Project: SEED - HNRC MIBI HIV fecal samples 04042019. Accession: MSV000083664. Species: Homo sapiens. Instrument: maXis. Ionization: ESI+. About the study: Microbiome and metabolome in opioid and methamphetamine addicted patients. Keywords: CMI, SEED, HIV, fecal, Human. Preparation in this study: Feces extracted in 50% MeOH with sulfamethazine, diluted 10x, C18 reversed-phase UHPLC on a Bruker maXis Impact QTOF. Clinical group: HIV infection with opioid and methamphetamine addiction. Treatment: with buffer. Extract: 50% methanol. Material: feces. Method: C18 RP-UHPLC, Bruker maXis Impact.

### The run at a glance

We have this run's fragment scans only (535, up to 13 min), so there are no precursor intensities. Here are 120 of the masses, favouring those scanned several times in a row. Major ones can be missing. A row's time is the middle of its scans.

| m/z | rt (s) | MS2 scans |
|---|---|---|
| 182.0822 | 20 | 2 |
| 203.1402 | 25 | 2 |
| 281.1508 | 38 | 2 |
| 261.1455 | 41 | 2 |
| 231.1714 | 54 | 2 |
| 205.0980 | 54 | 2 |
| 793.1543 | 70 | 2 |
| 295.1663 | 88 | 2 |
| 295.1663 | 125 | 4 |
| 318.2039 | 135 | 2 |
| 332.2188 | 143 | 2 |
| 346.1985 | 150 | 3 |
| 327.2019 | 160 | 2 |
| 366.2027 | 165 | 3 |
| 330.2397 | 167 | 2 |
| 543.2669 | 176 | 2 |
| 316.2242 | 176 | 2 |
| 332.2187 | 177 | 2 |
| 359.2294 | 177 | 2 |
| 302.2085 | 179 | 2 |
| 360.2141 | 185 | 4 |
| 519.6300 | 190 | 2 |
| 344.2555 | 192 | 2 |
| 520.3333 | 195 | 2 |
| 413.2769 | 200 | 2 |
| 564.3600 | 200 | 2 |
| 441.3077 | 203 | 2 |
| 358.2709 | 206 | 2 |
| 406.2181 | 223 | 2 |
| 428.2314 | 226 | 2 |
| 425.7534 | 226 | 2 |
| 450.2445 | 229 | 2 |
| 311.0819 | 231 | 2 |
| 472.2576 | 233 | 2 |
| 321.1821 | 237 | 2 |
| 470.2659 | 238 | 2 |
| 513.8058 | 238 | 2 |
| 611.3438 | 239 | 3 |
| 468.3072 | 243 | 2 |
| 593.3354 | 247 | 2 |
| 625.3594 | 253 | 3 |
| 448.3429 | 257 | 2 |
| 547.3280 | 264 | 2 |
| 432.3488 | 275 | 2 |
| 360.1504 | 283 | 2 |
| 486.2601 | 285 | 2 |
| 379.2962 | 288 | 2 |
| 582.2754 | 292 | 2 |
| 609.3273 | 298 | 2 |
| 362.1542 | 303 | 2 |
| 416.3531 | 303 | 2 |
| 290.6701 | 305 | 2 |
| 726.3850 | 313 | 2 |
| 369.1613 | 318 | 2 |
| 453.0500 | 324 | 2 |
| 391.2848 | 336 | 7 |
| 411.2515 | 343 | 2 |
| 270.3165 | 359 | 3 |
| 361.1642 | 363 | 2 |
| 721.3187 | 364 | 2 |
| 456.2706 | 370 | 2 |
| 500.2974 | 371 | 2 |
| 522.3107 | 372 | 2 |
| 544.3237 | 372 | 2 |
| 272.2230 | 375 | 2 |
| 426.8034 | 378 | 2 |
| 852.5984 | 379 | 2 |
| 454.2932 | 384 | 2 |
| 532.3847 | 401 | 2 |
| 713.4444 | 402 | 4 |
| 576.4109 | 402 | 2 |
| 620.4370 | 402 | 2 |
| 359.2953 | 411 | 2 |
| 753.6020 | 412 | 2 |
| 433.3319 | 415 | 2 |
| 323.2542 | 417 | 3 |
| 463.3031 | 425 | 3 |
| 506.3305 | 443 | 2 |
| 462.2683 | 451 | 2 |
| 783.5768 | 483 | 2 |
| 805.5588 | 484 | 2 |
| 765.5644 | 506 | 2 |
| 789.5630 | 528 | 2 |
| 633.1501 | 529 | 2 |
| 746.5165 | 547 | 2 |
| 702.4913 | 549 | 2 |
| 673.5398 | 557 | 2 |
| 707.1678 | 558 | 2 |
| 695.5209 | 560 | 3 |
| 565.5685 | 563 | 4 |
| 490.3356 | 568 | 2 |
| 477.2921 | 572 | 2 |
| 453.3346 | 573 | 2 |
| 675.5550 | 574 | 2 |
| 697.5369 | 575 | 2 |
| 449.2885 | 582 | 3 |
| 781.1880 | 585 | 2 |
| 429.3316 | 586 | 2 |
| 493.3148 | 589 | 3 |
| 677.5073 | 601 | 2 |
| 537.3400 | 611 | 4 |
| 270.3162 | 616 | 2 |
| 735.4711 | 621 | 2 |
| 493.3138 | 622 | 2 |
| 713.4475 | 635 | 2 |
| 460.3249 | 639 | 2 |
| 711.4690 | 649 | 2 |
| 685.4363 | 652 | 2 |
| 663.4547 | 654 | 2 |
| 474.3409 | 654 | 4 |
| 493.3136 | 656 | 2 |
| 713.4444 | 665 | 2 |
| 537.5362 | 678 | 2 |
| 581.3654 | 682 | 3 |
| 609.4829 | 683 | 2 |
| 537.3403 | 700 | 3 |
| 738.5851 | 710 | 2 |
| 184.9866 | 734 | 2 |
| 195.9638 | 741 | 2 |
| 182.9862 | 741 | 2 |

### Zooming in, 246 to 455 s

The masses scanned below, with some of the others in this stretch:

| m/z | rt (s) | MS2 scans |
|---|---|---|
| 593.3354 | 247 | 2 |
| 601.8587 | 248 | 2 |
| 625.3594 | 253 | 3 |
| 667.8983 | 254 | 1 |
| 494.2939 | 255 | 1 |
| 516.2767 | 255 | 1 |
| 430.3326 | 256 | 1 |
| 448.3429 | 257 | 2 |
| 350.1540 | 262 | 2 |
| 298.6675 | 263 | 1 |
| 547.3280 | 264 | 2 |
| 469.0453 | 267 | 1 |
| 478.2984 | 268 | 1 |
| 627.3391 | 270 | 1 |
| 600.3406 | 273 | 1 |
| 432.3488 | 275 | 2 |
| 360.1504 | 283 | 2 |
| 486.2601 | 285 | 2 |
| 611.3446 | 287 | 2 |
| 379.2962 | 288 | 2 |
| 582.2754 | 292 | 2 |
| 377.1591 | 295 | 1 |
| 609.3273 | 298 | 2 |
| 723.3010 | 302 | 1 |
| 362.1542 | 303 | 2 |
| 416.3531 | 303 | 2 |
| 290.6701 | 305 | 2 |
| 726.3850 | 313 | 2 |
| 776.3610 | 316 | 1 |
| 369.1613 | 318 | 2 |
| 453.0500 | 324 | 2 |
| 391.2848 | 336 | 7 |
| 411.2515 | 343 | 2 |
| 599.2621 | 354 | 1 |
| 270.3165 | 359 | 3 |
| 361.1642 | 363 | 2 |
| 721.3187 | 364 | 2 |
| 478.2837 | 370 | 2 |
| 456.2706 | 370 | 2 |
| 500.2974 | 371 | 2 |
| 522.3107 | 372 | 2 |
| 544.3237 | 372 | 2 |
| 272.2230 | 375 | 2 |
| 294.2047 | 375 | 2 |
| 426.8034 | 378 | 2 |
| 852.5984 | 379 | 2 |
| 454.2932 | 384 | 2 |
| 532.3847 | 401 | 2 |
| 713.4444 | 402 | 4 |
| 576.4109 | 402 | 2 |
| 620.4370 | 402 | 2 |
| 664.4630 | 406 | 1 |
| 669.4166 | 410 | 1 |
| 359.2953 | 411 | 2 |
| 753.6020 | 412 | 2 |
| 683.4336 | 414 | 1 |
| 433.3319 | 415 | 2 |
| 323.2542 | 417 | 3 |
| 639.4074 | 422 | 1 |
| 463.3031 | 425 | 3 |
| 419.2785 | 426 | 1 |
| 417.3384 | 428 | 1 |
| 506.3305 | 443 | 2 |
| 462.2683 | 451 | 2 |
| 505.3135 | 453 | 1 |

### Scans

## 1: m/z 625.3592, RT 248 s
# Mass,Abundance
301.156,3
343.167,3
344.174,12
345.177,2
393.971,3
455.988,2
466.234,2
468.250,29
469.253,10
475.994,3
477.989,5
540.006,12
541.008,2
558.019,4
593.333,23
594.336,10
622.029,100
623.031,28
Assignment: Composition C34H49N4O7+; not identified further. This scan alone may not settle the call. Some main peaks are unassigned, so the spectrum may be mixed.

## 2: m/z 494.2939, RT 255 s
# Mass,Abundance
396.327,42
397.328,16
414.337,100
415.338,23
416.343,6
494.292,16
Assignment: C27H44NO5S+; most likely C27H43NO5S as [M+H]+. No structure assigned.
Assigned peaks: 396.327 = C27H42NO+ (loss of H2O4S); 414.337 = C27H44NO2+ (loss of SO3); 494.292 = C27H44NO5S+ precursor

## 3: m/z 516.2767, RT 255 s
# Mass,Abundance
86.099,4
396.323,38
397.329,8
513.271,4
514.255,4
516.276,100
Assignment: Appears at about the same time as scan 2, and together they fit one molecule, C27H43NO5S, as [M+H]+ there and [M+Na]+ here. So this ion is probably C27H43NNaO5S+.

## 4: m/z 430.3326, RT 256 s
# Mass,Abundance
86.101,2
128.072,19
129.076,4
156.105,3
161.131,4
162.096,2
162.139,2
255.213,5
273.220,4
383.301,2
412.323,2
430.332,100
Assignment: Composition C27H44NO3+; not identified further. This scan alone may not settle the call.
Assigned peaks: 128.072 = C6H10NO2+; 255.213 = C19H27+; 412.323 = C27H42NO2+ (loss of H2O); 430.332 = C27H44NO3+ precursor

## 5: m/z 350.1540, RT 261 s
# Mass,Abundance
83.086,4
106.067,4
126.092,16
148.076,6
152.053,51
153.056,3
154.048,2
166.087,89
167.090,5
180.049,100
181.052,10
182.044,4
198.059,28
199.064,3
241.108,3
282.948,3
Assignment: Candidate ion formulas, none certain: C17H24N3O3S+, score 0.49. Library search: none.

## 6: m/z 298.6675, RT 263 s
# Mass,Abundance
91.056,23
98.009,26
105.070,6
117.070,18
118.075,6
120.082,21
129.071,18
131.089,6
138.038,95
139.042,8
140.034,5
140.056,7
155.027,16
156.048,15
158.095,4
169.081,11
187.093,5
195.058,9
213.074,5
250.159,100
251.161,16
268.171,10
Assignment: By mass alone: 91.056 C7H7+. Possible markers: 91.056 (benzyl or tropylium). Formula: undetermined. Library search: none.

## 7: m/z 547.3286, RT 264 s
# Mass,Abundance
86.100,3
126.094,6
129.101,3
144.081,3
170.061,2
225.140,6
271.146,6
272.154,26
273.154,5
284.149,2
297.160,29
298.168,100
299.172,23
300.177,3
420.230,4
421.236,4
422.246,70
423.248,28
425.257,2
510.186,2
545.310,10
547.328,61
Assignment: Ion formula probably C32H43N4O4+. This scan alone may not settle the call.
Assigned peaks: 225.140 = C15H17N2+; 271.146 = C16H19N2O2+; 272.154 = C16H20N2O2+•; 298.168 = C18H22N2O2+•; 420.230 = C25H30N3O3+; 422.246 = C25H32N3O3+; 547.328 = C32H43N4O4+ precursor

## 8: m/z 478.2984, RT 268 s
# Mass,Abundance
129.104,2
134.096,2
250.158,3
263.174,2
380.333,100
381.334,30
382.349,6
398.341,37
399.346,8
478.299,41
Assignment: Ion formula probably C27H44NO4S+. Class: Steroids and steroid derivatives.
Assigned peaks: 380.333 = C27H42N+ (loss of H2O4S); 382.349 = C27H44N+ (loss of O4S); 478.299 = C27H44NO4S+ precursor

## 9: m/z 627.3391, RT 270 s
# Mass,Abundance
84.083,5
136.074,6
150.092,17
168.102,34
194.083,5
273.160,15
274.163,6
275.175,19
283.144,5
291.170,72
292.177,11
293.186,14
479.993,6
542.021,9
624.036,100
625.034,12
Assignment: C33H47N4O8+; most likely C33H46N4O8 as [M+H]+. No structure assigned. Class: Tetrapyrroles and derivatives. This scan alone may not settle the call.
Assigned peaks: 150.092 = C9H12NO+; 168.102 = C9H14NO2+; 194.083 = C10H12NO3+; 273.160 = C16H21N2O2+; 292.177 = C13H26NO6+

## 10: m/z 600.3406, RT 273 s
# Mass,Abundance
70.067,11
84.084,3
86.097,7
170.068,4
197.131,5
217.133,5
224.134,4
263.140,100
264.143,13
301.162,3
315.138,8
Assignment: Ion formula probably C31H46N5O7+.
Assigned peaks: 86.097 = C5H12N+; 197.131 = C10H17N2O2+; 263.140 = C14H19N2O3+

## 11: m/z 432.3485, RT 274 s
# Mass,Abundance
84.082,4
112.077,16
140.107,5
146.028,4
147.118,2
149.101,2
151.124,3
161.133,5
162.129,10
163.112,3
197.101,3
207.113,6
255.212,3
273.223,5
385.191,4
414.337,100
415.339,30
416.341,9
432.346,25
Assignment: Tentatively CC1CNC2C(C)C3C(CC4C5CCC6CC(O)CCC6(C)C5CCC43C)OC2(O)C1 or a related isomer (C27H45NO3, [M+H]+). Class: Steroids and steroid derivatives.
Assigned peaks: 84.082 = C5H10N+; 112.077 = C6H10NO+; 140.107 = C8H14NO+; 161.133 = C12H17+; 162.129 = C11H16N+; 273.223 = C19H29O+; 414.337 = C27H44NO2+ (loss of H2O); 432.346 = C27H46NO3+ precursor
Ranked candidates for C27H45NO3 [M+H]+: CC1CNC2C(C)C3C(CC4C5CCC6CC(O)CCC6(C)C5CCC43C)OC2(O)C1: 35%; CC1CNC2(CC1O)OC1CC3C4CCC5CC(O)CCC5(C)C4CCC3(C)C1C2C: 6%; Peimine, CC1CCC2N(C1)CC1C3CC4C(CC(O)C5CC(O)CCC54C)C3CCC1C2(C)O: 3%; none of these: 56%

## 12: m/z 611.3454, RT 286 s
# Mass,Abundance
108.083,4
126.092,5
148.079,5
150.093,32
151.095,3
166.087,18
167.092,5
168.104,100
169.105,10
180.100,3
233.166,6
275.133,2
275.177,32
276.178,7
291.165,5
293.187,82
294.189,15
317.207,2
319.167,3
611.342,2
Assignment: Ion formula probably C33H47N4O7+. Class: Tetrapyrroles and derivatives.
Assigned peaks: 126.092 = C7H12NO+; 150.093 = C9H12NO+; 166.087 = C9H12NO2+; 168.104 = C9H14NO2+; 233.166 = C14H21N2O+; 275.177 = C16H23N2O2+; 293.187 = C16H25N2O3+; 611.342 = C33H47N4O7+ precursor

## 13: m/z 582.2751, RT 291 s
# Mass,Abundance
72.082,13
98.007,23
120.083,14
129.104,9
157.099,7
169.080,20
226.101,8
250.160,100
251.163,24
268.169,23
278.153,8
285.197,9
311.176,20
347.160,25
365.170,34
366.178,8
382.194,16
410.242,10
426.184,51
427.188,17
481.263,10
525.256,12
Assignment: [M+H]+ of C30H39N5O5S; best candidate, uncertain: CNC(=O)NC(C(=O)NC(Cc1ccccc1)CC(O)C(Cc1ccccc1)NC(=O)OCc1cncs1)C(C)C. Class: Carboxylic acids and derivatives.
Assigned peaks: 72.082 = C4H10N+; 98.007 = C4H4NS+; 120.083 = C8H10N+; 129.104 = C6H13N2O+; 157.099 = C7H13N2O2+; 169.080 = C8H13N2S+; 278.153 = C14H20N3O3+; 426.184 = C18H28N5O5S+; 525.256 = C28H37N4O4S+ (loss of C2H3NO)
Ranked candidates for C30H39N5O5S [M+H]+: CNC(=O)NC(C(=O)NC(Cc1ccccc1)CC(O)C(Cc1ccccc1)NC(=O)OCc1cncs1)C(C)C: 64%; none of these: 36%

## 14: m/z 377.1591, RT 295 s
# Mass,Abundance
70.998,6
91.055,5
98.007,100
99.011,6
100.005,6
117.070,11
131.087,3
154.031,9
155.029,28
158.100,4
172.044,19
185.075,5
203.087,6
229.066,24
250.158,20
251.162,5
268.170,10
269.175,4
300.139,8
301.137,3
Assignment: By mass alone: 100.005 C3H2NO3+, 91.055 C7H7+. Formula: undetermined. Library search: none.

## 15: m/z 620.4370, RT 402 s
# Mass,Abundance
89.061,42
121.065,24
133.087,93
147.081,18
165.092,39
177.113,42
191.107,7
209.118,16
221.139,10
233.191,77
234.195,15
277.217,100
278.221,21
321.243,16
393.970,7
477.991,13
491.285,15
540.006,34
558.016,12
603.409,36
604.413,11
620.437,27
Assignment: [M+NH4]+ of C32H58O10; best candidate, uncertain: Igepal CA, CC(C)(C)CC(C)(C)c1ccc(OCCOCCOCCOCCOCCOCCOCCOCCOCCO)cc1. Class: Benzene and substituted derivatives.
Assigned peaks: 89.061 = C4H9O2+; 121.065 = C8H9O+; 133.087 = C6H13O3+; 147.081 = C10H11O+; 165.092 = C10H13O2+; 177.113 = C8H17O4+; 191.107 = C12H15O2+; 209.118 = C12H17O3+; 221.139 = C10H21O5+; 233.191 = C16H25O+; 277.217 = C18H29O2+; 321.243 = C20H33O3+; 620.437 = C32H62NO10+ precursor
Ranked candidates for C32H58O10 [M+NH4]+: Igepal CA, CC(C)(C)CC(C)(C)c1ccc(OCCOCCOCCOCCOCCOCCOCCOCCOCCO)cc1: 56%; CCCCCCCCc1ccc(OCCOCCOCCOCCOCCOCCOCCOCCOCCO)cc1: 13%; none of these: 31%

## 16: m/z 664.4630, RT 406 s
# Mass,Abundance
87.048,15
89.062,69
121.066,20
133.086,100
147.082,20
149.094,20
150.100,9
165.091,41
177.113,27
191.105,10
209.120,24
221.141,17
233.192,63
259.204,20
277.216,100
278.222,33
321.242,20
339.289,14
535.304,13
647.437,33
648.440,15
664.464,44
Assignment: [M+NH4]+ of C34H62O11; best candidate, uncertain: Oxtoxynol-10, CC(C)(C)CC(C)(C)c1ccc(OCCOCCOCCOCCOCCOCCOCCOCCOCCOCCO)cc1. Class: Benzene and substituted derivatives.
Assigned peaks: 89.062 = C4H9O2+; 121.066 = C8H9O+; 133.086 = C6H13O3+; 147.082 = C10H11O+; 177.113 = C8H17O4+; 209.120 = C12H17O3+; 221.141 = C10H21O5+; 233.192 = C16H25O+; 277.216 = C18H29O2+; 339.289 = C21H39O3+; 647.437 = C34H63O11+ (loss of NH3); 664.464 = C34H66NO11+ precursor
Ranked candidates for C34H62O11 [M+NH4]+: Oxtoxynol-10, CC(C)(C)CC(C)(C)c1ccc(OCCOCCOCCOCCOCCOCCOCCOCCOCCOCCO)cc1: 57%; CCCCCCCCc1ccc(OCCOCCOCCOCCOCCOCCOCCOCCOCCOCCO)cc1: 10%; CCCCCC(C)(C)c1ccc(OCCOCCOCCOCCOCCOCCOCCOCCOCCOCCO)cc1: 4%; none of these: 29%

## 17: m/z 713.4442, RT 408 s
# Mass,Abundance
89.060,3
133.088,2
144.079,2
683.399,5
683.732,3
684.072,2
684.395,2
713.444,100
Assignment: C36H66NaO12+; most likely C36H66O12 as [M+Na]+. No structure assigned. This ion alone may not settle the call.
Assigned peaks: 89.060 = C4H9O2+; 133.088 = C6H13O3+; 683.399 = C34H60NaO12+ (loss of C2H6); 713.444 = C36H66NaO12+ precursor

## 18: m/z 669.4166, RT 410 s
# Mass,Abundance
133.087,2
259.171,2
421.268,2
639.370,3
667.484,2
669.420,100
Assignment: Ion formula probably C34H62NaO11+. This ion alone may not settle the call.

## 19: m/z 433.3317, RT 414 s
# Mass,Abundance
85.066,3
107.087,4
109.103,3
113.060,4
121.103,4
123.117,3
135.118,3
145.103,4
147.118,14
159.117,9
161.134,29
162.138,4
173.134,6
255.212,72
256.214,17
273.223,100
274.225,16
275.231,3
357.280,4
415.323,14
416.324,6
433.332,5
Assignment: Tentatively Barbourgenin, CC1C2C(CC3C4CCC5CC(O)CCC5(C)C4CCC32C)OC12CCC(CO)CO2 or a related isomer (C27H44O4, [M+H]+).
Assigned peaks: 113.060 = C6H9O2+; 145.103 = C11H13+; 147.118 = C11H15+; 159.117 = C12H15+; 161.134 = C12H17+; 173.134 = C13H17+; 255.212 = C19H27+; 273.223 = C19H29O+; 357.280 = C24H37O2+ (loss of C3H8O2); 415.323 = C27H43O3+ (loss of H2O); 433.332 = C27H45O4+ precursor

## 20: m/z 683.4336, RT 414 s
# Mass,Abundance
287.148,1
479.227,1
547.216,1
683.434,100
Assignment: Ion formula probably C35H64NaO11+. This ion alone may not settle the call.

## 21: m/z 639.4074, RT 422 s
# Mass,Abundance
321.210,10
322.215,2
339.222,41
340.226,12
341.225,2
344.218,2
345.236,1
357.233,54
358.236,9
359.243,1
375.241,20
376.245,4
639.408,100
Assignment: Likely Nonoxynol-9, CCCCCCCCCc1ccc(OCCOCCOCCOCCOCCOCCOCCOCCOCCO)cc1 or a close isomer (C33H60O10, [M+Na]+). This ion alone may not settle the call.
Assigned peaks: 321.210 = C19H29O4+; 357.233 = C19H33O6+; 375.241 = C19H35O7+; 639.408 = C33H60NaO10+ precursor

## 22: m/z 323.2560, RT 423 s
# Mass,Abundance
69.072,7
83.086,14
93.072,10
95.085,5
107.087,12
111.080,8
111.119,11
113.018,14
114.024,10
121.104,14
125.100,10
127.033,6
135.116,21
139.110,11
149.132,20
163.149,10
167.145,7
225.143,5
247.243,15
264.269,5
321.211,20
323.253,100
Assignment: By mass alone: 107.087 C8H11+, 83.086 C6H11+, 69.072 C5H9+. Formula: undetermined. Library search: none.

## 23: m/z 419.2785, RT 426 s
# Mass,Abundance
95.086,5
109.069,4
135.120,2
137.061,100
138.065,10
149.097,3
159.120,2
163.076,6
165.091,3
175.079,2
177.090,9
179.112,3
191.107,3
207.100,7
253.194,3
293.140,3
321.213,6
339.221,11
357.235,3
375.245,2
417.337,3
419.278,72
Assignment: C23H40NaO5+; most likely C23H40O5 as [M+Na]+. No structure assigned. This ion alone may not settle the call.
Assigned peaks: 95.086 = C7H11+; 137.061 = C8H9O2+; 163.076 = C10H11O2+; 177.090 = C9H14NaO2+; 207.100 = C10H16NaO3+; 339.221 = C19H31O5+ (loss of C4H9Na); 419.278 = C23H40NaO5+ precursor

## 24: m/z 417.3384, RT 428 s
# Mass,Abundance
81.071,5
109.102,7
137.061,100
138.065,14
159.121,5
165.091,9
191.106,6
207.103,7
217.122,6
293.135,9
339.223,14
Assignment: Ion formula probably C27H45O3+.
Assigned peaks: 81.071 = C6H9+; 109.102 = C8H13+; 137.061 = C8H9O2+; 207.103 = C12H15O3+; 217.122 = C14H17O2+

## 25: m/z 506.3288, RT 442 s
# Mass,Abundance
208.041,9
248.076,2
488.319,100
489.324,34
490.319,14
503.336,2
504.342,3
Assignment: Losses from the precursor: H2O to 488.319. Candidate ion formulas, none certain: C32H44NO4+, score 0.81; C25H49NO7P+, score 0.19. If right, neutral C32H43NO4, [M+H]+. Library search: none.

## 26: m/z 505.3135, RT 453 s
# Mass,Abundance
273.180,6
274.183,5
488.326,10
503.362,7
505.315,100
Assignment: Ion formula probably C27H46NaO7+. This ion alone may not settle the call.

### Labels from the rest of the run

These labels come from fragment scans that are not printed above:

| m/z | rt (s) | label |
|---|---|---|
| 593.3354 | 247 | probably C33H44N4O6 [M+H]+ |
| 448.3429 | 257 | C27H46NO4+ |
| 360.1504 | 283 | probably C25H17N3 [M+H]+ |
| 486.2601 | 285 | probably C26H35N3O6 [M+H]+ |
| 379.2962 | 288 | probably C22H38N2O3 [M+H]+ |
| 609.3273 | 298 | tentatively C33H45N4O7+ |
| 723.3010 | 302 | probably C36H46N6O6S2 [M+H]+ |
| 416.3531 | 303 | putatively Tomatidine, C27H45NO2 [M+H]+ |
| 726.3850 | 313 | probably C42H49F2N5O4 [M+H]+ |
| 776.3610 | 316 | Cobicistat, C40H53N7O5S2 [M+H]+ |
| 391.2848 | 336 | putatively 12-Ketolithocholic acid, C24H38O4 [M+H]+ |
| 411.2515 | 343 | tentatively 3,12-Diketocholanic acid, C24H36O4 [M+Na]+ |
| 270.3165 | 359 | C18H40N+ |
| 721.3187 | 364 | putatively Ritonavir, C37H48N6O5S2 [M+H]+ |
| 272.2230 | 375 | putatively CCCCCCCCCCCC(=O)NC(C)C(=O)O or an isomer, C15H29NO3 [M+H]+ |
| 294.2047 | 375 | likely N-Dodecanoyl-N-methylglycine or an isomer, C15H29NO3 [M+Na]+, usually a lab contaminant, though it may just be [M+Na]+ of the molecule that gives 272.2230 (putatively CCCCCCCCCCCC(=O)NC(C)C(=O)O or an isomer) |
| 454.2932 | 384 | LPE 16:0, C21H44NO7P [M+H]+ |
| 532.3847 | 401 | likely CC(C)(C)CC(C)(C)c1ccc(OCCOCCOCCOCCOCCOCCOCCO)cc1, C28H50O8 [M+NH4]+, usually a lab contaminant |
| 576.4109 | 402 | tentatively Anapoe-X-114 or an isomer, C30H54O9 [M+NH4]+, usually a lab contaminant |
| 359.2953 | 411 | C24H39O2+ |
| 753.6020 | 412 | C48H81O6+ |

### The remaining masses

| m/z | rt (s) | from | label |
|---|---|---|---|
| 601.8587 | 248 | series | probably a PEG-type polymer or detergent, one of a series with steps of C2H4O |
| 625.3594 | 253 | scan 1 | probably C34H49N4O7+ (the spectrum may be mixed) |
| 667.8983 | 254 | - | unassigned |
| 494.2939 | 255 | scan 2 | probably C27H43NO5S [M+H]+ |
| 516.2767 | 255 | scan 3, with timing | probably [M+Na]+ of the molecule that gives 494.2939 (C27H43NO5S) |
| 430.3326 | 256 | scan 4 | probably C27H44NO3+ |
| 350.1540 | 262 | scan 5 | unassigned |
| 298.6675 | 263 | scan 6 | unassigned |
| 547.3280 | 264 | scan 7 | tentatively C32H43N4O4+ |
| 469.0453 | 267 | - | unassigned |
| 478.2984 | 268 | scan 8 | tentatively C27H44NO4S+ |
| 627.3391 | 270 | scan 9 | probably C33H46N4O8 [M+H]+ |
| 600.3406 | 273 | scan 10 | tentatively C31H46N5O7+ |
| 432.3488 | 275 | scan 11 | tentatively CC1CNC2C(C)C3C(CC4C5CCC6CC(O)CCC6(C)C5CCC43C)OC2(O)C1 or an isomer, C27H45NO3 [M+H]+ |
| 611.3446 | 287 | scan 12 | tentatively C33H47N4O7+ |
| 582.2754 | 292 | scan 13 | tentatively CNC(=O)NC(C(=O)NC(Cc1ccccc1)CC(O)C(Cc1ccccc1)NC(=O)OCc1cncs1)C(C)C, C30H39N5O5S [M+H]+ |
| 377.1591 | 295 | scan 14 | unassigned |
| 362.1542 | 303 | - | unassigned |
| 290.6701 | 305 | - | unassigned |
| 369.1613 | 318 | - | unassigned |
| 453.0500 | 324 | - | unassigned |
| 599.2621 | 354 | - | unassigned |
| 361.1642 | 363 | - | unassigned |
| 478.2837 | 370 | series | probably a PEG-type polymer or detergent, one of a series with steps of C2H4O |
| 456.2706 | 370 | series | probably a PEG-type polymer or detergent, one of a series with steps of C2H4O |
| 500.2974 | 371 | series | probably a PEG-type polymer or detergent, one of a series with steps of C2H4O |
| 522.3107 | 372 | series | probably a PEG-type polymer or detergent, one of a series with steps of C2H4O |
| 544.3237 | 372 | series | probably a PEG-type polymer or detergent, one of a series with steps of C2H4O |
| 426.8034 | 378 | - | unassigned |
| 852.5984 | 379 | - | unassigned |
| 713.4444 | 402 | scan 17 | probably C36H66O12 [M+Na]+ |
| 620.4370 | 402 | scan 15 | tentatively Igepal CA, C32H58O10 [M+NH4]+, usually a lab contaminant |
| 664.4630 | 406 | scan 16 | tentatively Oxtoxynol-10, C34H62O11 [M+NH4]+, usually a lab contaminant |
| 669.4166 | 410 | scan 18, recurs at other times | tentatively C34H62NaO11+ (perhaps background, or a peak's tail) |
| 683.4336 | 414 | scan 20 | tentatively C35H64NaO11+ |
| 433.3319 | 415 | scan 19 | tentatively Barbourgenin or an isomer, C27H44O4 [M+H]+ |
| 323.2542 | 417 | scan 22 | unassigned |
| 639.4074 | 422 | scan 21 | likely Nonoxynol-9 or an isomer, C33H60O10 [M+Na]+, usually a lab contaminant |
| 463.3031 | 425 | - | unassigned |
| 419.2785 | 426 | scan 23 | probably C23H40O5 [M+Na]+ |
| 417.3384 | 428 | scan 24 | tentatively C27H45O3+ |
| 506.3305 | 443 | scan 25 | unassigned |
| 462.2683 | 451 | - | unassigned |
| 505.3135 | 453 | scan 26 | tentatively C27H46NaO7+ |

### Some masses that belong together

- At 255 s, 2 masses probably come from one molecule, C27H43NO5S: 494.2939 [M+H]+ and 516.2767 [M+Na]+.